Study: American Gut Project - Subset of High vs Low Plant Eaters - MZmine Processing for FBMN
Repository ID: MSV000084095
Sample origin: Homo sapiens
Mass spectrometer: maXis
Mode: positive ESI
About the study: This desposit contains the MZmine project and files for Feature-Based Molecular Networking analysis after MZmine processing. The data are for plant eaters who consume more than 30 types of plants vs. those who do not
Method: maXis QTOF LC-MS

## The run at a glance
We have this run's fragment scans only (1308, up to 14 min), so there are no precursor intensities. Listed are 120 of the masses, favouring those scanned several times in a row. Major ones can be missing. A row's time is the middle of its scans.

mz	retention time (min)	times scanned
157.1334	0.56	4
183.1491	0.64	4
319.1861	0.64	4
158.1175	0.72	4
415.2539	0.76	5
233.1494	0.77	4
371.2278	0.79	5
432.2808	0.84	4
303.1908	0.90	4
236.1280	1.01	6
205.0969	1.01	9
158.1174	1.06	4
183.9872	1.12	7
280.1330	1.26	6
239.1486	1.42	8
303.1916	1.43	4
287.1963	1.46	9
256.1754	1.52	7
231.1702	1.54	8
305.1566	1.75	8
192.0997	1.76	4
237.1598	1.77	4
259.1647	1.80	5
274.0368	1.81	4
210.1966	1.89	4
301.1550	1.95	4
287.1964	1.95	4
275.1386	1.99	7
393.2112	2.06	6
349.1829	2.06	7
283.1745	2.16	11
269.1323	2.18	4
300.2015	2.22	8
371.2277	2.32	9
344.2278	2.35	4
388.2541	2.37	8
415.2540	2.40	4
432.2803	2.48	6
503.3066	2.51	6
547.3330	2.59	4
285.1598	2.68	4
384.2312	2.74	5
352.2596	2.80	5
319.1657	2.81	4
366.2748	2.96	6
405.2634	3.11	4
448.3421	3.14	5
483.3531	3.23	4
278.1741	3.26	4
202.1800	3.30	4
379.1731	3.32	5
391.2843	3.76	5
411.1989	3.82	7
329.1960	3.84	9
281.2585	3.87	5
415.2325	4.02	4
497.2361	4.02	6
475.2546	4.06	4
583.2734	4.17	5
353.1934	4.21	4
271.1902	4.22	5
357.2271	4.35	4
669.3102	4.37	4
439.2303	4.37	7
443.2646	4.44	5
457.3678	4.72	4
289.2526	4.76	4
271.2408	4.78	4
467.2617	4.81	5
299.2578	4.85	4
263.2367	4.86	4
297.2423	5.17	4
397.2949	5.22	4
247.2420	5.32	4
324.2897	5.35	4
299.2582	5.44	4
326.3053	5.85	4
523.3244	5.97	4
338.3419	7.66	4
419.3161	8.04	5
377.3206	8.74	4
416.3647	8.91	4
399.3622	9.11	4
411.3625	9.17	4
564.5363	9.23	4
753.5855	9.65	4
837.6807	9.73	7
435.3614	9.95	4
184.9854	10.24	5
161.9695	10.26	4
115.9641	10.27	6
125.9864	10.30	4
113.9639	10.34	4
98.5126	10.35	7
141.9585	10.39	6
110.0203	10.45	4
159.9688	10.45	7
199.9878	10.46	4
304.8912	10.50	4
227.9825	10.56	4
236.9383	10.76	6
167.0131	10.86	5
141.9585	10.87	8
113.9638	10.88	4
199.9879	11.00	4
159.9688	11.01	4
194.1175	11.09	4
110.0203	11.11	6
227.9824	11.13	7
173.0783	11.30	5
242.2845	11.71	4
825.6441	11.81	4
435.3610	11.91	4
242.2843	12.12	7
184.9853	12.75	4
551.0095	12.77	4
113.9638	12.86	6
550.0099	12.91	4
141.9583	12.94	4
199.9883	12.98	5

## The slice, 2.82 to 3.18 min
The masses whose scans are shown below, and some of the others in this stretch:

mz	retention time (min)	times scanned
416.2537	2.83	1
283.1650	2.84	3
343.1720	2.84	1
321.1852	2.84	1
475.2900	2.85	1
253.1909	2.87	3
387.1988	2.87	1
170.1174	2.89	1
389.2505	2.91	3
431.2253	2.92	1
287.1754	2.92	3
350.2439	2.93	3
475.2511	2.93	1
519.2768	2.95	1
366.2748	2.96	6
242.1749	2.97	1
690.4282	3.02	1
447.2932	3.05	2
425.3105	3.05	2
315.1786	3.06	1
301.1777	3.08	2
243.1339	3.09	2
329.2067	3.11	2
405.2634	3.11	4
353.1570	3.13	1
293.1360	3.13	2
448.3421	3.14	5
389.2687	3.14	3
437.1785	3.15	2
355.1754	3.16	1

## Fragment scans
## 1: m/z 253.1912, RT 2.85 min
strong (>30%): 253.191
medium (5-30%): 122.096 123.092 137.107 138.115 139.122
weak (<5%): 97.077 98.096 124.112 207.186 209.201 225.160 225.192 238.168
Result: Ion C14H25N2O2+, likely [M+H]+ of C14H24N2O2; structure open. Class: Carboxylic acids and derivatives.
Peak assignments:
  98.096 C6H12N+
  122.096 C8H12N+
  123.092 C7H11N2+
  124.112 C8H14N+
  137.107 C8H13N2+
  139.122 C8H15N2+
  207.186 C13H23N2+ (CH2O2 lost)
  209.201 C13H25N2+ (CO2 lost)
  225.160 C12H21N2O2+ (C2H4 lost)
  238.168 C13H22N2O2+•
  253.191 C14H25N2O2+ (precursor)

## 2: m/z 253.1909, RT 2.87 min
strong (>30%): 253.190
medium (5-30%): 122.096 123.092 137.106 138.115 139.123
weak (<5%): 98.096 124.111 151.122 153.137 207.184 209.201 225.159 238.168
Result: Ion C14H25N2O2+, likely [M+H]+ of C14H24N2O2; structure open. Class: Carboxylic acids and derivatives.
Peak assignments:
  98.096 C6H12N+
  122.096 C8H12N+
  123.092 C7H11N2+
  124.111 C8H14N+
  139.123 C8H15N2+
  151.122 C9H15N2+
  209.201 C13H25N2+ (CO2 lost)
  225.159 C12H21N2O2+ (C2H4 lost)
  238.168 C13H22N2O2+•
  253.190 C14H25N2O2+ (precursor)

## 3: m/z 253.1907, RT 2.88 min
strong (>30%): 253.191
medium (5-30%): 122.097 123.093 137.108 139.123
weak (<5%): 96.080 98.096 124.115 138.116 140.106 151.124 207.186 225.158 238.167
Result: Ion C14H25N2O2+, likely [M+H]+ of C14H24N2O2; structure open. Class: Carboxylic acids and derivatives.
Peak assignments:
  96.080 C6H10N+
  98.096 C6H12N+
  122.097 C8H12N+
  123.093 C7H11N2+
  137.108 C8H13N2+
  139.123 C8H15N2+
  207.186 C13H23N2+ (CH2O2 lost)
  238.167 C13H22N2O2+•
  253.191 C14H25N2O2+ (precursor)

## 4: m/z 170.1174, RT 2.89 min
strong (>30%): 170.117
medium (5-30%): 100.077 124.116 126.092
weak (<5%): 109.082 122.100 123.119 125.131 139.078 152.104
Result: Tentative composition C9H16NO2+.

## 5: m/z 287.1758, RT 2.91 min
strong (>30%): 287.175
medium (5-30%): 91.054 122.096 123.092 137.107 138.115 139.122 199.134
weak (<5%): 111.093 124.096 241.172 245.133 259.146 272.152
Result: Ion C17H23N2O2+, likely [M+H]+ of C17H22N2O2; structure open.
Peak assignments:
  91.054 C7H7+
  111.093 C6H11N2+
  122.096 C8H12N+
  123.092 C7H11N2+
  137.107 C8H13N2+
  139.122 C8H15N2+
  272.152 C16H20N2O2+•
  287.175 C17H23N2O2+ (precursor)

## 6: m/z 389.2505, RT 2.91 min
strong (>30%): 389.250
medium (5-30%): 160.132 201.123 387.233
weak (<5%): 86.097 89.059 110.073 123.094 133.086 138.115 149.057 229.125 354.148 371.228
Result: By mass alone: 86.097 C5H12N+. No formula scored well. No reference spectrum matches.

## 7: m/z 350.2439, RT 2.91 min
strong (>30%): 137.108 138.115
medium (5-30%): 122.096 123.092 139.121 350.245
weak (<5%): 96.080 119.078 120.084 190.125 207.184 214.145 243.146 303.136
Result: Candidate ion formulas, none certain: C19H32N3O3+ 0.55. Top candidate: [M+H]+ of C19H31N3O3. If C19H32N3O3+: assigned ions: 137.108 C8H13N2+, 123.092 C7H11N2+, 122.096 C8H12N+. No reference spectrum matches.

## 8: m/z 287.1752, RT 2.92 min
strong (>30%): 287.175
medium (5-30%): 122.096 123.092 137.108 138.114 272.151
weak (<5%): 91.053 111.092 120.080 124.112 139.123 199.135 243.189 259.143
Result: Ion C17H23N2O2+, likely [M+H]+ of C17H22N2O2; structure open.
Peak assignments:
  91.053 C7H7+
  111.092 C6H11N2+
  120.080 C8H10N+
  122.096 C8H12N+
  123.092 C7H11N2+
  124.112 C8H14N+
  137.108 C8H13N2+
  139.123 C8H15N2+
  272.151 C16H20N2O2+•
  287.175 C17H23N2O2+ (precursor)

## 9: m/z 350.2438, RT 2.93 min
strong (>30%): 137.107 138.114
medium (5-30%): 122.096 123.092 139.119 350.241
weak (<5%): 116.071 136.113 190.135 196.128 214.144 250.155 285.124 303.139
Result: By mass alone: 137.107 C8H13N2+, 123.092 C7H11N2+, 122.096 C8H12N+. No formula scored well. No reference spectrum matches.

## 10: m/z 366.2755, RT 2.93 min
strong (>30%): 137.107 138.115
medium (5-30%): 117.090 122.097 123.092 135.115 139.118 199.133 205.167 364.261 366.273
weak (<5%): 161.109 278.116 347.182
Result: Tentative composition C20H36N3O3+.
Peak assignments:
  122.097 C8H12N+
  123.092 C7H11N2+
  137.107 C8H13N2+
  199.133 C11H19O3+
  366.273 C20H36N3O3+ (precursor)

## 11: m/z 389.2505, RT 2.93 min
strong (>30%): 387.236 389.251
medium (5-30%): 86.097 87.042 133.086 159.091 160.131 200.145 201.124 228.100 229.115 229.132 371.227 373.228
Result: By mass alone: 133.086 C6H13O3+, 86.097 C5H12N+. Often a marker: 133.086 (polyethylene glycol unit), 86.097 (leucine or isoleucine immonium); isomers are possible. No formula scored well. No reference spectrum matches.

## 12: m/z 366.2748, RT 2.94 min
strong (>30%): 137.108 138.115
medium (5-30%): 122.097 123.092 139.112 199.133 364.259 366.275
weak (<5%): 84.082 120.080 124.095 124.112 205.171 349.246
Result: Tentative composition C20H36N3O3+.
Peak assignments:
  122.097 C8H12N+
  123.092 C7H11N2+
  124.112 C8H14N+
  137.108 C8H13N2+
  199.133 C11H19O3+
  205.171 C13H21N2+
  366.275 C20H36N3O3+ (precursor)

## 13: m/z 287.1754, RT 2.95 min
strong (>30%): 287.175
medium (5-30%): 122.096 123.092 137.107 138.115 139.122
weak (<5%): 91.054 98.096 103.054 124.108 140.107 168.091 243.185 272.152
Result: Ion C17H23N2O2+, likely [M+H]+ of C17H22N2O2; structure open.
Peak assignments:
  91.054 C7H7+
  98.096 C6H12N+
  103.054 C8H7+
  122.096 C8H12N+
  123.092 C7H11N2+
  137.107 C8H13N2+
  140.107 C8H14NO+
  243.185 C16H23N2+ (CO2 lost)
  272.152 C16H20N2O2+•
  287.175 C17H23N2O2+ (precursor)

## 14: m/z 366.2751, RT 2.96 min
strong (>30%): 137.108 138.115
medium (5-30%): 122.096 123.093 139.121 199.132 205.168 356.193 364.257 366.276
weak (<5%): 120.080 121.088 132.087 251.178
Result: Tentative composition C20H36N3O3+.
Peak assignments:
  122.096 C8H12N+
  137.108 C8H13N2+
  199.132 C11H19O3+
  366.276 C20H36N3O3+ (precursor)

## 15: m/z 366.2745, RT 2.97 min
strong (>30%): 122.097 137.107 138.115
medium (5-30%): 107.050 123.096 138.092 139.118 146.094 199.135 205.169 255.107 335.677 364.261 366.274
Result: By mass alone: 138.092 C8H12NO+, 137.107 C8H13N2+. No formula scored well. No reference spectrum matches.

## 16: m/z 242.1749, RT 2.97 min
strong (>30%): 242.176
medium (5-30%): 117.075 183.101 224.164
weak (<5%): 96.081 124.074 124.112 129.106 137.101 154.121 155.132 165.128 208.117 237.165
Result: Ion C13H24NO3+, likely [M+H]+ of C13H23NO3; structure open.

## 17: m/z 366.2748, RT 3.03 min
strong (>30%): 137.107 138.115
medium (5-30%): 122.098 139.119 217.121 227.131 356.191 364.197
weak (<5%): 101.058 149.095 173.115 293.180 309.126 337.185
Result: Tentative composition C20H36N3O3+.
Peak assignments:
  137.107 C8H13N2+
  149.095 C10H13O+

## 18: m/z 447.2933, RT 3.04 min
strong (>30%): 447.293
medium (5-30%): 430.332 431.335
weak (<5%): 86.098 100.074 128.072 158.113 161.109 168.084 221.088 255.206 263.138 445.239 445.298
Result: Tentative composition C21H44NaO8+. Another ion of the same compound would help confirm this.

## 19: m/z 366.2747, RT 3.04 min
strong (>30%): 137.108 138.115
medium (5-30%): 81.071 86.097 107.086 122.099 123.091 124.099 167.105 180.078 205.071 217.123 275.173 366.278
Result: By mass alone: 137.108 C8H13N2+, 107.086 C8H11+, 86.097 C5H12N+. Candidate ion formulas, none certain: C20H36N3O3+ 0.38. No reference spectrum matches.

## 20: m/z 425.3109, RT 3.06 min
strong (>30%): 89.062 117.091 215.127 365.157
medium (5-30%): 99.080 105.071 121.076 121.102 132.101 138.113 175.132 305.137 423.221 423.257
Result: By mass alone: 121.076 C7H9N2+. No formula scored well. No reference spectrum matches.

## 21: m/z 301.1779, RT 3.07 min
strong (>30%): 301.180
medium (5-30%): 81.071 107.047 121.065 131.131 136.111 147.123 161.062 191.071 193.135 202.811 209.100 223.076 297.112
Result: By mass alone: 121.065 C8H9O+, 81.071 C6H9+. No formula scored well. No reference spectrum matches.

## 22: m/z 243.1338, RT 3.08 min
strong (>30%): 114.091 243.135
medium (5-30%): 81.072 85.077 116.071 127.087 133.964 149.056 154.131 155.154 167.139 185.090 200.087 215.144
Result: Tentative composition C11H19N2O4+. Class: Carboxylic acids and derivatives.
Peak assignments:
  85.077 C4H9N2+
  114.091 C6H12NO+
  116.071 C5H10NO2+
  127.087 C6H11N2O+
  149.056 C4H9N2O4+ (C7H10 lost)
  155.154 C9H19N2+ (C2O4 lost)
  243.135 C11H19N2O4+ (precursor)

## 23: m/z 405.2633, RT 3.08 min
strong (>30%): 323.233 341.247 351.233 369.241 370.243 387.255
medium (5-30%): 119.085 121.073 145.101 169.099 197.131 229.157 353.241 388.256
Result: Ion formula C24H37O5+; adduct and structure open. This scan alone may not settle the call.

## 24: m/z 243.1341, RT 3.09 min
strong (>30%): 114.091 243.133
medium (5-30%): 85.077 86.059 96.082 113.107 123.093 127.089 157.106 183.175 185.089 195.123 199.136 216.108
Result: Ion C11H19N2O4+, likely [M+H]+ of C11H18N2O4; structure open.
Peak assignments:
  85.077 C4H9N2+
  113.107 C6H13N2+
  114.091 C6H12NO+
  243.133 C11H19N2O4+ (precursor)

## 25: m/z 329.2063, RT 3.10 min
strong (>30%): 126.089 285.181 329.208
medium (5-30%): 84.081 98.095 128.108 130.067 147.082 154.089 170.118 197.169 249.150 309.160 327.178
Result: By mass alone: 170.118 C9H16NO2+, 84.081 C5H10N+. Often a marker: 84.081 (lysine or pipecolate immonium); isomers are possible. No formula scored well. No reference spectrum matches.

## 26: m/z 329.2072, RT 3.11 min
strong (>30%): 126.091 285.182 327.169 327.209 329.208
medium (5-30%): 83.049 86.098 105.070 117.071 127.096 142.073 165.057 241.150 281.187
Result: By mass alone: 126.091 C7H12NO+, 105.070 C8H9+, 83.049 C5H7O+. No formula scored well. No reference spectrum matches.

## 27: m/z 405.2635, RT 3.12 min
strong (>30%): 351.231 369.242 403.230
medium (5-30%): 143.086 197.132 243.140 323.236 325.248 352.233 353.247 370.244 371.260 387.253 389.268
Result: Ion C24H37O5+, likely [M+H]+ of C24H36O5; structure open.

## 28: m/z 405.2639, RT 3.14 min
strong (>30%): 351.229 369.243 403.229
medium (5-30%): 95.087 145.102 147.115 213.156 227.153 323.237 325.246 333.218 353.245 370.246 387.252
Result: Ion C24H37O5+, likely [M+H]+ of C24H36O5; structure open.

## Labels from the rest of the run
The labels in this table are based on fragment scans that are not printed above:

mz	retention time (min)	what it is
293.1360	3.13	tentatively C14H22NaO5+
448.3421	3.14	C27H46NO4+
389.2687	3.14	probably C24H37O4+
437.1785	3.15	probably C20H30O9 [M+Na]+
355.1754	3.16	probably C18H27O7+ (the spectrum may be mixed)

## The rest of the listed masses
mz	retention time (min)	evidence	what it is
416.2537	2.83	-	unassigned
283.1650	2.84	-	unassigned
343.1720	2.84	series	probably a PEG-type polymer or detergent, one of a series 44.026 Da apart in neutral mass
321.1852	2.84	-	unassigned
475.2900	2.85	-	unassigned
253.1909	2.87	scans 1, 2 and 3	probably C14H24N2O2 [M+H]+
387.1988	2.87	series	probably a PEG-type polymer or detergent, one of a series 44.026 Da apart in neutral mass
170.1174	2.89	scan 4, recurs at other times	tentatively C9H16NO2+ (perhaps background, or a peak's tail)
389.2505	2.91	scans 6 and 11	unassigned
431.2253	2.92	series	probably a PEG-type polymer or detergent, one of a series 44.026 Da apart in neutral mass
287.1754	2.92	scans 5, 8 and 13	probably C17H22N2O2 [M+H]+
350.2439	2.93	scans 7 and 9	unassigned
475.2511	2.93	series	probably a PEG-type polymer or detergent, one of a series 44.026 Da apart in neutral mass
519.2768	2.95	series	probably a PEG-type polymer or detergent, one of a series 44.026 Da apart in neutral mass
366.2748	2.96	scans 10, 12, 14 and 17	tentatively C20H36N3O3+
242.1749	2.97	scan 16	probably C13H23NO3 [M+H]+
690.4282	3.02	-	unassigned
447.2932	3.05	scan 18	tentatively C21H44NaO8+
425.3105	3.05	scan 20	unassigned
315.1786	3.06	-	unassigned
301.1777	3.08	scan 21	unassigned
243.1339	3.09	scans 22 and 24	probably C11H18N2O4 [M+H]+
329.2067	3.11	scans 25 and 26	unassigned
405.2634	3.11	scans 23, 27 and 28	probably C24H36O5 [M+H]+
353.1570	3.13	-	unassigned